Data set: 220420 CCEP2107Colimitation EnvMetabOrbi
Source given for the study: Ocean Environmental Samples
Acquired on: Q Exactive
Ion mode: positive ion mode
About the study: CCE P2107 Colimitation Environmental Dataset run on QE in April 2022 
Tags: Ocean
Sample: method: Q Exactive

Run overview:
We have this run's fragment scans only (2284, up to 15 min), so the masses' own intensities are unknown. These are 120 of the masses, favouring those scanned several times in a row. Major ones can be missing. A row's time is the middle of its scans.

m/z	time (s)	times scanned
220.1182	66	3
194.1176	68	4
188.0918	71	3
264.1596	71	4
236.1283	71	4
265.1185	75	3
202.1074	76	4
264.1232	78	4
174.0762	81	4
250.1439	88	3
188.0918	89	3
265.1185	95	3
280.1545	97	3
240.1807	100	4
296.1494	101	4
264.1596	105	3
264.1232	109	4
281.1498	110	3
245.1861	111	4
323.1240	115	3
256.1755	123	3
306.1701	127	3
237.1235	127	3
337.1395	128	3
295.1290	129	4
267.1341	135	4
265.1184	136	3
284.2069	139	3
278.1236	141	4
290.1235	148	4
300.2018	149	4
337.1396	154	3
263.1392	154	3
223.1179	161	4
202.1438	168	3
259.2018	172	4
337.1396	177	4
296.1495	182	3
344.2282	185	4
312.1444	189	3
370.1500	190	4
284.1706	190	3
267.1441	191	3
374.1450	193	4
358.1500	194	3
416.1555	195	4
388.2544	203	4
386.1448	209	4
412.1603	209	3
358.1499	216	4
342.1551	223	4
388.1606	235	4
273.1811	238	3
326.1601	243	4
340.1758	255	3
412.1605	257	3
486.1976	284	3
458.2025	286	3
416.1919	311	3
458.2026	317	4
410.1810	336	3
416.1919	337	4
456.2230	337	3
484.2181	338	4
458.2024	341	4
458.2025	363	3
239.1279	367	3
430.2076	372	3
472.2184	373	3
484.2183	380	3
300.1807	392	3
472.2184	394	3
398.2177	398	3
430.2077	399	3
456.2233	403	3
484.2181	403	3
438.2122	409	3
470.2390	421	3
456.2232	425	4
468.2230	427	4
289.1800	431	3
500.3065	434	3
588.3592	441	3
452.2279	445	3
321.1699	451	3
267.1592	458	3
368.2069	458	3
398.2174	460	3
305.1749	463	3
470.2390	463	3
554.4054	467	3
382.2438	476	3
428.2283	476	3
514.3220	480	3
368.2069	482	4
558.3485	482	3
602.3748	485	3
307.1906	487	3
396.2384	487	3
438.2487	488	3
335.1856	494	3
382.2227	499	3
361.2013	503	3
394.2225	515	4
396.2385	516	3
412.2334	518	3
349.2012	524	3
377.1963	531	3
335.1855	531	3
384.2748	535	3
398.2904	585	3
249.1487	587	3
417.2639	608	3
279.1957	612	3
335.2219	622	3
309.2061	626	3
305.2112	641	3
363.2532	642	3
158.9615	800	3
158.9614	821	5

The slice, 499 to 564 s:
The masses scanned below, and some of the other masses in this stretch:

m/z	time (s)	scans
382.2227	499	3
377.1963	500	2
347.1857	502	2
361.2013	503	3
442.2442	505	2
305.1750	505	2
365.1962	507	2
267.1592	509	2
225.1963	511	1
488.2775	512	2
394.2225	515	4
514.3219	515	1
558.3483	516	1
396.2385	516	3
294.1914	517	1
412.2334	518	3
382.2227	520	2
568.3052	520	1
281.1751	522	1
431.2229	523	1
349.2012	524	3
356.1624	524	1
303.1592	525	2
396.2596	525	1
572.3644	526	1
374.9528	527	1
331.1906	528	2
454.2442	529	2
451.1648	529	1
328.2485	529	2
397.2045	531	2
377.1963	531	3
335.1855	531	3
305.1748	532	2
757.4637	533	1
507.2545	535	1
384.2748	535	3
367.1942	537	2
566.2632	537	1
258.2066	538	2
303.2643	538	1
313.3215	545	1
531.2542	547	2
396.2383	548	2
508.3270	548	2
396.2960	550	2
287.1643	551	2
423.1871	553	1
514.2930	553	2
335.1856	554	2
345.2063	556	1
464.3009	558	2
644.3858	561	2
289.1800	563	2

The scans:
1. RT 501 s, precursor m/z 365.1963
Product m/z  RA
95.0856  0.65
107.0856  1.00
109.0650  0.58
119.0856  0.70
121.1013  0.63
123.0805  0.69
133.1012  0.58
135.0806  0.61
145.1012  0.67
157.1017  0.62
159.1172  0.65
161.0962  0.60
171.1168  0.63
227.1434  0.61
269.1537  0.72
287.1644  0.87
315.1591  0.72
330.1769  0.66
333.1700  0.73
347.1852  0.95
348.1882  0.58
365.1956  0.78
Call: Composition C20H29O6+; not identified further. Confidence 1.00.
Fragment ions:
  365.1956: precursor
  347.1852: C20H27O5+ loss of H2O
  333.1700: C19H25O5+ loss of CH4O
  315.1591: C19H23O4+
  287.1644: C18H23O3+ loss of C2H6O3
  269.1537: C18H21O2+
  227.1434: C16H19O+ loss of C4H10O5
  171.1168: C13H15+ loss of C7H14O6
  161.0962: C11H13O+
  159.1172: C12H15+
  157.1017: C12H13+
  145.1012: C11H13+
  135.0806: C9H11O+
  133.1012: C10H13+
  123.0805: C8H11O+
  121.1013: C9H13+
  119.0856: C9H11+
  109.0650: C7H9O+
  107.0856: C8H11+
  95.0856: C7H11+

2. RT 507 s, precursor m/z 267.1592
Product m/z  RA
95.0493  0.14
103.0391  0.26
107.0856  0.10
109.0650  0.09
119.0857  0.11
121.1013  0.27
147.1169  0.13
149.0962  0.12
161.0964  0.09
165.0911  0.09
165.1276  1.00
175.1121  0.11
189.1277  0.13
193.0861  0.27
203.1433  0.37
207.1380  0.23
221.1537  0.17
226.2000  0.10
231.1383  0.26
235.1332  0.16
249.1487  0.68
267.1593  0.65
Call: Composition C15H23O4+; not identified further. Confidence 1.00.
Fragment ions:
  267.1593: precursor
  249.1487: C15H21O3+ loss of H2O
  235.1332: C14H19O3+ loss of CH4O
  231.1383: C15H19O2+ loss of 2 H2O
  221.1537: C14H21O2+ loss of CH2O2
  207.1380: C13H19O2+ loss of C2H4O2
  203.1433: C14H19O+ loss of CH2O2 + H2O
  193.0861: C11H13O3+ loss of C4H10O
  189.1277: C13H17O+ loss of C2H6O3
  175.1121: C12H15O+ loss of C3H8O3
  165.1276: C11H17O+ loss of C4H6O3
  165.0911: C10H13O2+ loss of C5H10O2
  161.0964: C11H13O+ loss of C4H10O3
  149.0962: C10H13O+ loss of C5H10O3
  147.1169: C11H15+ loss of C4H8O4
  121.1013: C9H13+ loss of C6H10O4
  119.0857: C9H11+ loss of C6H12O4
  109.0650: C7H9O+ loss of C8H14O3
  107.0856: C8H11+ loss of C7H12O4
  103.0391: C4H7O3+ loss of C11H16O
  95.0493: C6H7O+ loss of C9H16O3

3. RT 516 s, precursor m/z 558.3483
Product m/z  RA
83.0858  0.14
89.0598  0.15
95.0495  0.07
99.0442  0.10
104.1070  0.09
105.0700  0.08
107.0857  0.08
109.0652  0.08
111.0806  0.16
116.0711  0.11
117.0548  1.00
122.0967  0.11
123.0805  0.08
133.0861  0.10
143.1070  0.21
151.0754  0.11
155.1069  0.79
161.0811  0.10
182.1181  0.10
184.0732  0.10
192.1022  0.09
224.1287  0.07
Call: C25H52NO12+; most likely C25H48O12 as [M+NH4]+. No structure assigned. Confidence 0.84. Class: Carboxylic acids and derivatives.
Fragment ions:
  224.1287: C12H18NO3+
  192.1022: C11H14NO2+
  182.1181: C10H16NO2+
  161.0811: C7H13O4+
  155.1069: C9H15O2+
  151.0754: C9H11O2+
  143.1070: C8H15O2+
  133.0861: C6H13O3+
  123.0805: C8H11O+
  117.0548: C5H9O3+
  111.0806: C7H11O+
  109.0652: C7H9O+
  107.0857: C8H11+
  105.0700: C8H9+
  99.0442: C5H7O2+
  95.0495: C6H7O+
  89.0598: C4H9O2+
  83.0858: C6H11+

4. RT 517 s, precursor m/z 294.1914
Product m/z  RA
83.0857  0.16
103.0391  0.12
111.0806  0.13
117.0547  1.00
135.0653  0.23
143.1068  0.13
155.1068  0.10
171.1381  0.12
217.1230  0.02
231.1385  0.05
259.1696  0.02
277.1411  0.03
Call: C13H28NO6+; most likely C13H24O6 as [M+NH4]+. No structure assigned. Confidence 0.80.
Fragment ions:
  171.1381: C10H19O2+ loss of C3H9NO4
  155.1068: C9H15O2+
  143.1068: C8H15O2+ loss of C5H13NO4
  135.0653: C5H11O4+ loss of C8H17NO2
  117.0547: C5H9O3+ loss of C8H19NO3
  111.0806: C7H11O+
  103.0391: C4H7O3+ loss of C9H21NO3
  83.0857: C6H11+

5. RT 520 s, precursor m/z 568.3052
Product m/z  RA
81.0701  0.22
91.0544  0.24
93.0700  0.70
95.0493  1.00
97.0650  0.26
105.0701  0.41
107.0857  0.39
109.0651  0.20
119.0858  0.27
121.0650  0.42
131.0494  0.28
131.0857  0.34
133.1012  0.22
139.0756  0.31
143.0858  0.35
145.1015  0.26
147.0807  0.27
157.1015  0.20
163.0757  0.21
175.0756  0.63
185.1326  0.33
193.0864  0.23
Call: Candidate ion formulas, none certain: C28H46N3O7S+ 0.60; C36H42NO5+ 0.14. Assuming C28H46N3O7S+: fragments: 193.0864 C11H13O3+, 185.1326 C14H17+, 175.0756 C11H11O2+, 163.0757 C10H11O2+, 157.1015 C12H13+, 147.0807 C10H11O+, 145.1015 C11H13+, 143.0858 C11H11+, 139.0756 C8H11O2+, 133.1012 C10H13+, 131.0857 C10H11+, 131.0494 C9H7O+, 121.0650 C8H9O+, 119.0858 C9H11+, 109.0651 C7H9O+, 107.0857 C8H11+, 105.0701 C8H9+, 97.0650 C6H9O+, 95.0493 C6H7O+, 93.0700 C7H9+, 91.0544 C7H7+, 81.0701 C6H9+.

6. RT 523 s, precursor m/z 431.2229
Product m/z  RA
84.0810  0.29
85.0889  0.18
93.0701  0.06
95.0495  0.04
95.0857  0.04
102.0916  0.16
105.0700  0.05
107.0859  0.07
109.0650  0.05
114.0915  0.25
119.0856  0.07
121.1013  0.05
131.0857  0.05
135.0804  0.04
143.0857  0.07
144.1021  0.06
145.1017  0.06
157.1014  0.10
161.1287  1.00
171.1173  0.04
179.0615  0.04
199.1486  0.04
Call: Small ions: 161.1287 C7H17N2O2+, 157.1014 C12H13+, 145.1017 C11H13+, 144.1021 C7H14NO2+, 143.0857 C11H11+, 119.0856 C9H11+, 114.0915 C6H12NO+, 107.0859 C8H11+, 105.0700 C8H9+, 102.0916 C5H12NO+, 93.0701 C7H9+, 84.0810 C5H10N+. Often a marker: 84.0810 (lysine or pipecolate immonium); isomers are possible.

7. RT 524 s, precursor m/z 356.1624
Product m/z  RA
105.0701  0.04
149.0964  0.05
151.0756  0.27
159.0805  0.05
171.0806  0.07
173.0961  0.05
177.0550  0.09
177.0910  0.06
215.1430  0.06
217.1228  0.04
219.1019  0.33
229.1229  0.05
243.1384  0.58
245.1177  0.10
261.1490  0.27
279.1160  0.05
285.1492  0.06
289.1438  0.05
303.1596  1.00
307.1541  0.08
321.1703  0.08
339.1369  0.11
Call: Ion formula probably C18H27ClNO4+. Confidence 0.76.
Fragment ions:
  339.1369: C18H24ClO4+ loss of NH3
  261.1490: C16H21O3+ loss of C2H6ClNO
  245.1177: C15H17O3+
  243.1384: C16H19O2+
  229.1229: C15H17O2+
  219.1019: C13H15O3+ loss of C5H12ClNO
  217.1228: C14H17O2+ loss of C4H10ClNO2
  215.1430: C15H19O+ loss of C3H8ClNO3
  177.0910: C11H13O2+ loss of C7H14ClNO2
  177.0550: C10H9O3+ loss of C8H18ClNO
  173.0961: C12H13O+ loss of C6H14ClNO3
  171.0806: C12H11O+
  159.0805: C11H11O+ loss of C7H16ClNO3
  151.0756: C9H11O2+
  149.0964: C10H13O+
  105.0701: C8H9+

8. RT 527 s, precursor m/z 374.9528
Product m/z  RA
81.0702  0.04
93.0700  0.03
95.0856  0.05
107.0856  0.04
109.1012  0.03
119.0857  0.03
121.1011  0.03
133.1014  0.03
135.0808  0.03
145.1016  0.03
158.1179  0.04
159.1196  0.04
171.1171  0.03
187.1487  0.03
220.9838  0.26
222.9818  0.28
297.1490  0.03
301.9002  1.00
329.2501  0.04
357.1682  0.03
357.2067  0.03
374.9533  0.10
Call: Candidate ion formulas, none certain: C16H9BrClN2O2+ 0.12. Small ions: 95.0856 C7H11+.

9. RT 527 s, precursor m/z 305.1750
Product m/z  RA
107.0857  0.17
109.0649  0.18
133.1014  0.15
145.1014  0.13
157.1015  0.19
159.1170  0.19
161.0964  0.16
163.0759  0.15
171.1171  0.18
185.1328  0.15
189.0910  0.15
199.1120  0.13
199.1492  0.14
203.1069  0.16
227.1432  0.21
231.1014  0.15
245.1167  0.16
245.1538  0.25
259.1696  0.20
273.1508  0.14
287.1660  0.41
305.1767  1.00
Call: Composition C18H25O4+; not identified further. Confidence 0.99.
Fragment ions:
  305.1767: precursor
  259.1696: C17H23O2+ loss of CH2O2
  245.1538: C16H21O2+ loss of C2H4O2
  245.1167: C15H17O3+ loss of C3H8O
  231.1014: C14H15O3+ loss of C4H10O
  227.1432: C16H19O+ loss of C2H6O3
  203.1069: C13H15O2+ loss of C5H10O2
  199.1492: C15H19+ loss of C3H6O4
  199.1120: C14H15O+ loss of C4H10O3
  189.0910: C12H13O2+ loss of C6H12O2
  185.1328: C14H17+ loss of C4H8O4
  171.1171: C13H15+ loss of C5H10O4
  163.0759: C10H11O2+ loss of C8H14O2
  161.0964: C11H13O+ loss of C7H12O3
  159.1170: C12H15+ loss of C6H10O4
  157.1015: C12H13+ loss of C6H12O4
  145.1014: C11H13+ loss of C7H12O4
  133.1014: C10H13+ loss of C8H12O4
  109.0649: C7H9O+ loss of C11H16O3
  107.0857: C8H11+ loss of C10H14O4
Possible structures for C18H24O4 [M+H]+ (probability):
  6% C=C1CCC(C2CC(=O)OC2=O)C(=O)CCC2C1CC2(C)C
  4% CC1=CC(=O)C(C)(CCC(=O)O)C2C3CC4CC12CC4(C)O3
  90% something else

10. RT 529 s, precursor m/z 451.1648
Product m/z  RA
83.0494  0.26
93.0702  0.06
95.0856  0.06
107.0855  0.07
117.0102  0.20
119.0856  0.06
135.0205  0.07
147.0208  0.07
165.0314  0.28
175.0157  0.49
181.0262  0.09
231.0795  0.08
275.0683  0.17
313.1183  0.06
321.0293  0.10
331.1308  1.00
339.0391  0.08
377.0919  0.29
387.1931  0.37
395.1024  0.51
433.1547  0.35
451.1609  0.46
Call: Ion formula probably C19H33O8P2+. Confidence 0.61.
Fragment ions:
  451.1609: precursor
  433.1547: C19H31O7P2+ loss of H2O
  395.1024: C15H25O8P2+ loss of C4H8
  377.0919: C15H23O7P2+ loss of C4H10O
  339.0391: C11H17O8P2+ loss of C8H16
  321.0293: C11H15O7P2+ loss of C8H18O
  181.0262: C5H10O5P+
  175.0157: C6H8O4P+
  165.0314: C5H10O4P+
  147.0208: C5H8O3P+
  135.0205: C4H8O3P+
  119.0856: C9H11+
  107.0855: C8H11+
  95.0856: C7H11+
  93.0702: C7H9+
  83.0494: C5H7O+

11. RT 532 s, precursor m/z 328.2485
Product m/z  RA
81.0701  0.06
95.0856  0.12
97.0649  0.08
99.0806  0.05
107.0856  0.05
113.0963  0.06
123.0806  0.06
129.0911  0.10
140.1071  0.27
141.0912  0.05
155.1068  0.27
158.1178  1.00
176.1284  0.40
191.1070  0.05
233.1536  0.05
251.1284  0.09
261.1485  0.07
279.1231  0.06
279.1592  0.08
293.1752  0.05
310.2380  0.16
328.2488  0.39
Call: [M+H]+ of C18H33NO4; probably CC(C)CC1NC(=O)CCCCCCCC(C)OC(=O)CC1O or a near isomer. Confidence 0.77.
Fragment ions:
  328.2488: precursor
  310.2380: C18H32NO3+ loss of H2O
  233.1536: C15H21O2+
  176.1284: C8H18NO3+ loss of C10H16O
  158.1178: C8H16NO2+ loss of C10H18O2
  155.1068: C9H15O2+ loss of C9H19NO2
  141.0912: C8H13O2+ loss of C10H21NO2
  140.1071: C8H14NO+ loss of C10H20O3
  129.0911: C7H13O2+ loss of C11H21NO2
  123.0806: C8H11O+
  113.0963: C7H13O+
  107.0856: C8H11+
  99.0806: C6H11O+
  97.0649: C6H9O+
  95.0856: C7H11+
  81.0701: C6H9+

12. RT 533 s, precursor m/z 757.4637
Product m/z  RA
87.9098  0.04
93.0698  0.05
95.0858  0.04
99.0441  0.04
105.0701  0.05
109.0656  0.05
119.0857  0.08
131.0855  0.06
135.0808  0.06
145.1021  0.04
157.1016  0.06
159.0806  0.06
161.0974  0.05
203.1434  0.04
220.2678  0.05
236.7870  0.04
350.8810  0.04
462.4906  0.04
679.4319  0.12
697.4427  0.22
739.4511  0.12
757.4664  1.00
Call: Ion formula probably C42H65N2O10+. A better scan would help confirm this. Confidence 0.86.
Fragment ions:
  757.4664: precursor
  697.4427: C40H61N2O8+ loss of C2H4O2
  679.4319: C40H59N2O7+ loss of C2H6O3
  203.1434: C14H19O+
  159.0806: C11H11O+
  157.1016: C12H13+
  145.1021: C11H13+
  135.0808: C9H11O+
  131.0855: C10H11+
  119.0857: C9H11+
  109.0656: C7H9O+
  105.0701: C8H9+
  99.0441: C5H7O2+
  95.0858: C7H11+
  93.0698: C7H9+

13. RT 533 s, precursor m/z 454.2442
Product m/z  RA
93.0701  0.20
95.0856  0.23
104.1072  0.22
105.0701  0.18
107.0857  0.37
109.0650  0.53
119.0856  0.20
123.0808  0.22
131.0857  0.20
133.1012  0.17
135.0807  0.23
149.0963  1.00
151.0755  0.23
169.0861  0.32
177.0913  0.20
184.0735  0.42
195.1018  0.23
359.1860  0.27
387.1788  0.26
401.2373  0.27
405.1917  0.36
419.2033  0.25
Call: Candidate ion formulas, none certain: C23H36NO8+ 0.60. Assuming C23H36NO8+: assigned product ions: 405.1917 C22H29O7+, 359.1860 C21H27O5+, 195.1018 C11H15O3+, 177.0913 C11H13O2+, 169.0861 C9H13O3+, 151.0755 C9H11O2+, 149.0963 C10H13O+, 135.0807 C9H11O+, 133.1012 C10H13+, 131.0857 C10H11+, 123.0808 C8H11O+, 119.0856 C9H11+, 109.0650 C7H9O+, 107.0857 C8H11+, 105.0701 C8H9+, 95.0856 C7H11+, 93.0701 C7H9+.

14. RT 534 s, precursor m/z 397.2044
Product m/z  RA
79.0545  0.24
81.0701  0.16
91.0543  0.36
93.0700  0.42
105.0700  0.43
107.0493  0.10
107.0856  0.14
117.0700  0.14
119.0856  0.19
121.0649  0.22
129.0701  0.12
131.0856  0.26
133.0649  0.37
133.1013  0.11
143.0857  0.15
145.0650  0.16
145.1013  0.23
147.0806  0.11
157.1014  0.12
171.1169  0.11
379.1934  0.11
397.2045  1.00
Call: Candidate ion formulas, none certain: C21H33O5S+ 0.56; C24H30ClN2O+ 0.17. If right, neutral C21H32O5S, [M+H]+. Assuming C21H33O5S+: peaks explained: 379.1934 C21H31O4S+, 171.1169 C13H15+, 157.1014 C12H13+, 147.0806 C10H11O+, 145.1013 C11H13+, 145.0650 C10H9O+, 143.0857 C11H11+, 133.1013 C10H13+, 133.0649 C9H9O+, 131.0856 C10H11+, 129.0701 C10H9+, 121.0649 C8H9O+, 119.0856 C9H11+, 117.0700 C9H9+, 107.0856 C8H11+, 107.0493 C7H7O+, 105.0700 C8H9+, 93.0700 C7H9+, 91.0543 C7H7+, 81.0701 C6H9+, 79.0545 C6H7+. Neutral losses: H2O to 379.1934.

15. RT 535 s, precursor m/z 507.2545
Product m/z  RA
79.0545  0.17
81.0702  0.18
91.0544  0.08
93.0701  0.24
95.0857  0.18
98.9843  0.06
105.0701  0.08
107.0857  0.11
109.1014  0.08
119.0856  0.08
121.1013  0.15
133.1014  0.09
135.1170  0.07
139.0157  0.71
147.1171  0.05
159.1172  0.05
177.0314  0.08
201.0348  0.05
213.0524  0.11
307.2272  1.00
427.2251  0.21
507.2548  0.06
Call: Small ions: 159.1172 C12H15+, 147.1171 C11H15+, 135.1170 C10H15+, 133.1014 C10H13+, 121.1013 C9H13+, 119.0856 C9H11+, 109.1014 C8H13+, 107.0857 C8H11+, 105.0701 C8H9+, 95.0857 C7H11+, 93.0701 C7H9+, 91.0544 C7H7+, 81.0702 C6H9+, 79.0545 C6H7+.

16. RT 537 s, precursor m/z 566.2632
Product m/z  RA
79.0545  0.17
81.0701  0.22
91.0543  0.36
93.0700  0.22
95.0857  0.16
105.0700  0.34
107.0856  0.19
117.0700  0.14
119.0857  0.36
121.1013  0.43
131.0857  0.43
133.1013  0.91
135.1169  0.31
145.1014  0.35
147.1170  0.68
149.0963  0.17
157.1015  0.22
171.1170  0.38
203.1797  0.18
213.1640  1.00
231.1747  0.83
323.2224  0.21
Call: Tentatively the lipid SQMG 16:4 (C25H40O11S, [M+NH4]+). Confidence 0.56.
Fragment ions:
  323.2224: C19H31O4+
  231.1747: C16H23O+
  213.1640: C16H21+
  203.1797: C15H23+
  171.1170: C13H15+
  157.1015: C12H13+
  149.0963: C10H13O+
  147.1170: C11H15+
  145.1014: C11H13+
  135.1169: C10H15+
  133.1013: C10H13+
  131.0857: C10H11+
  121.1013: C9H13+
  119.0857: C9H11+
  117.0700: C9H9+
  107.0856: C8H11+
  105.0700: C8H9+
  95.0857: C7H11+
  93.0700: C7H9+
  91.0543: C7H7+
  81.0701: C6H9+
  79.0545: C6H7+

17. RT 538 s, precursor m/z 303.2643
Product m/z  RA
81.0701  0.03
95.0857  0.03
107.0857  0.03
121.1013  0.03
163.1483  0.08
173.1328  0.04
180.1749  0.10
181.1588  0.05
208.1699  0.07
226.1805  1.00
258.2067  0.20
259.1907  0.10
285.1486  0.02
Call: Ion formula probably C16H35N2O3+. Confidence 0.60.
Fragment ions:
  258.2067: C14H28NO3+ loss of C2H7N
  226.1805: C13H24NO2+
  208.1699: C13H22NO+
  163.1483: C12H19+

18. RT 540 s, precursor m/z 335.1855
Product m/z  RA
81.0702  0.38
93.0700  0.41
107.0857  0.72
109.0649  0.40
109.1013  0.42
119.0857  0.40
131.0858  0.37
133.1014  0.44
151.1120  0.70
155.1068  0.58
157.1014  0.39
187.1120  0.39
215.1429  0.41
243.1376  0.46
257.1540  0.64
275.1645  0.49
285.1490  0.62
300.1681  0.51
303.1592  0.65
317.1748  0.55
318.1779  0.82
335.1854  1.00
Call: Composition C19H27O5+; not identified further. Confidence 1.00.
Fragment ions:
  335.1854: precursor
  317.1748: C19H25O4+ loss of H2O
  303.1592: C18H23O4+ loss of CH4O
  285.1490: C18H21O3+
  275.1645: C17H23O3+ loss of C2H4O2
  257.1540: C17H21O2+ loss of C2H6O3
  243.1376: C16H19O2+ loss of C3H8O3
  215.1429: C15H19O+ loss of C4H8O4
  187.1120: C13H15O+ loss of C6H12O4
  157.1014: C12H13+ loss of C7H14O5
  155.1068: C9H15O2+ loss of C10H12O3
  151.1120: C10H15O+ loss of C9H12O4
  133.1014: C10H13+
  131.0858: C10H11+
  119.0857: C9H11+
  109.1013: C8H13+
  109.0649: C7H9O+
  107.0857: C8H11+
  93.0700: C7H9+
  81.0702: C6H9+

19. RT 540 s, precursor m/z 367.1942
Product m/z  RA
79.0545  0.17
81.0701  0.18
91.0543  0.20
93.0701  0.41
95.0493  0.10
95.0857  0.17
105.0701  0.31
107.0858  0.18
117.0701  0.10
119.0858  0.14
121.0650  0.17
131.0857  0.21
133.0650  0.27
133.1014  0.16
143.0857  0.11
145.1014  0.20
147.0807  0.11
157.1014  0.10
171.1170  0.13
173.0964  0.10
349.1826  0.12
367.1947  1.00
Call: Candidate ion formulas, none certain: C20H31O4S+ 0.85; C23H28ClN2+ 0.12. If right, neutral C20H30O4S, [M+H]+. Assuming C20H31O4S+: fragment formulas: 349.1826 C20H29O3S+, 173.0964 C12H13O+, 171.1170 C13H15+, 157.1014 C12H13+, 147.0807 C10H11O+, 145.1014 C11H13+, 143.0857 C11H11+, 133.1014 C10H13+, 133.0650 C9H9O+, 131.0857 C10H11+, 121.0650 C8H9O+, 119.0858 C9H11+, 117.0701 C9H9+, 107.0858 C8H11+, 105.0701 C8H9+, 95.0857 C7H11+, 95.0493 C6H7O+, 93.0701 C7H9+, 91.0543 C7H7+, 81.0701 C6H9+, 79.0545 C6H7+. Neutral losses: H2O to 349.1826.

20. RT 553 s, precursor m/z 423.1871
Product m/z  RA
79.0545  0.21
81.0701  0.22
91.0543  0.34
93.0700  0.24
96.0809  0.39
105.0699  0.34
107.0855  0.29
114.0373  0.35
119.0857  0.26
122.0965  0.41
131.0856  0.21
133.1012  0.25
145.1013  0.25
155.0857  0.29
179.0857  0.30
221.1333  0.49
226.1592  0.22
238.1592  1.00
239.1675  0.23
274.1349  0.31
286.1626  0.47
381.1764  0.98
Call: Neutral losses: C2H2O to 381.1764. Small ions: 155.0857 C12H11+, 145.1013 C11H13+, 133.1012 C10H13+, 131.0856 C10H11+, 122.0965 C8H12N+, 119.0857 C9H11+, 107.0855 C8H11+, 105.0699 C8H9+, 96.0809 C6H10N+, 93.0700 C7H9+, 91.0543 C7H7+, 81.0701 C6H9+, 79.0545 C6H7+. Often a marker: 91.0543 (benzyl or tropylium); isomers are possible.

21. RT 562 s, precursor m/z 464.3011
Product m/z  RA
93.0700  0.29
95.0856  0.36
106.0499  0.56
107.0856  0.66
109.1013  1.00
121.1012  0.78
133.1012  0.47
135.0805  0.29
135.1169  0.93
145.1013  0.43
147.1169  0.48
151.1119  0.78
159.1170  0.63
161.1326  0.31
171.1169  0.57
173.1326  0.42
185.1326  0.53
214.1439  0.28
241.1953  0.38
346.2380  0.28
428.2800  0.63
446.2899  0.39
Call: Composition C26H42NO6+; not identified further. Confidence 1.00.
Fragment ions:
  446.2899: C26H40NO5+ loss of H2O
  428.2800: C26H38NO4+ loss of 2 H2O
  346.2380: C21H32NO3+ loss of C5H10O3
  241.1953: C18H25+
  214.1439: C11H20NO3+
  185.1326: C14H17+
  173.1326: C13H17+
  171.1169: C13H15+
  161.1326: C12H17+
  159.1170: C12H15+
  151.1119: C10H15O+
  147.1169: C11H15+
  145.1013: C11H13+
  135.1169: C10H15+
  135.0805: C9H11O+
  133.1012: C10H13+
  121.1012: C9H13+
  109.1013: C8H13+
  107.0856: C8H11+
  106.0499: C3H8NO3+
  95.0856: C7H11+
  93.0700: C7H9+

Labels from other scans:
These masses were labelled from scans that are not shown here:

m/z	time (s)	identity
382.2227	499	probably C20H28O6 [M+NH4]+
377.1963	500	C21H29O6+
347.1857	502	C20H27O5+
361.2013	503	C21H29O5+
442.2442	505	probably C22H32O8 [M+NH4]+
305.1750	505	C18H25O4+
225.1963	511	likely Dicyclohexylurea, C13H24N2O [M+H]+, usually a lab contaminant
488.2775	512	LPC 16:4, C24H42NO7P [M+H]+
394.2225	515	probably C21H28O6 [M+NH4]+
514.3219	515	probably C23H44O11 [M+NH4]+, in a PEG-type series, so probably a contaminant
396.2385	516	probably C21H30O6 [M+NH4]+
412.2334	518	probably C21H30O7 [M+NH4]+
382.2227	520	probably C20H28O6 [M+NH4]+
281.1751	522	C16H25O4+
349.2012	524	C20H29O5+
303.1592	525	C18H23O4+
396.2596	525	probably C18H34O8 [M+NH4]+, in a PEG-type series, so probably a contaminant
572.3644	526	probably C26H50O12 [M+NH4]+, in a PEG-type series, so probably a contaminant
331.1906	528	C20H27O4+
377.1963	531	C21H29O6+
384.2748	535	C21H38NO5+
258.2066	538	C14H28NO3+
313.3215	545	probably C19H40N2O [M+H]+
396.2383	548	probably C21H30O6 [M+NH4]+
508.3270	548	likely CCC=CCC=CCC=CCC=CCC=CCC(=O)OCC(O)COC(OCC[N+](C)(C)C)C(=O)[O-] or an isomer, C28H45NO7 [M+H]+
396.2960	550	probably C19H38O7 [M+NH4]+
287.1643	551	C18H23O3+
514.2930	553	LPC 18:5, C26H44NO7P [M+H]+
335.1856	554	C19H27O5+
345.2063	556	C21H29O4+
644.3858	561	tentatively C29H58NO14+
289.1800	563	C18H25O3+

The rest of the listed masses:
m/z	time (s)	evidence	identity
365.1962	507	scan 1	C20H29O6+
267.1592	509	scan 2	C15H23O4+
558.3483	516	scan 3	probably C25H48O12 [M+NH4]+, in a PEG-type series, so probably a contaminant
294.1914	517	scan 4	probably C13H24O6 [M+NH4]+, in a PEG-type series, so probably a contaminant
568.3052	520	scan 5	unlabelled
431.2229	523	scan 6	unlabelled
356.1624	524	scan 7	tentatively C18H27ClNO4+
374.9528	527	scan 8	unlabelled
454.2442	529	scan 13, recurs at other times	unlabelled (perhaps background, or a peak's tail)
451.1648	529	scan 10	tentatively C19H33O8P2+
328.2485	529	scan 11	likely CC(C)CC1NC(=O)CCCCCCCC(C)OC(=O)CC1O or an isomer, C18H33NO4 [M+H]+
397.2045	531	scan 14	unlabelled
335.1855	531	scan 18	C19H27O5+
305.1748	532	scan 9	C18H25O4+
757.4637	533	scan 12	tentatively C42H65N2O10+
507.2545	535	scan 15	unlabelled
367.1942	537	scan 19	unlabelled
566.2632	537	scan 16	tentatively SQMG 16:4, C25H40O11S [M+NH4]+
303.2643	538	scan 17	tentatively C16H35N2O3+
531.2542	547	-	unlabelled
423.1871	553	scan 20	unlabelled
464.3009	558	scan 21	C26H42NO6+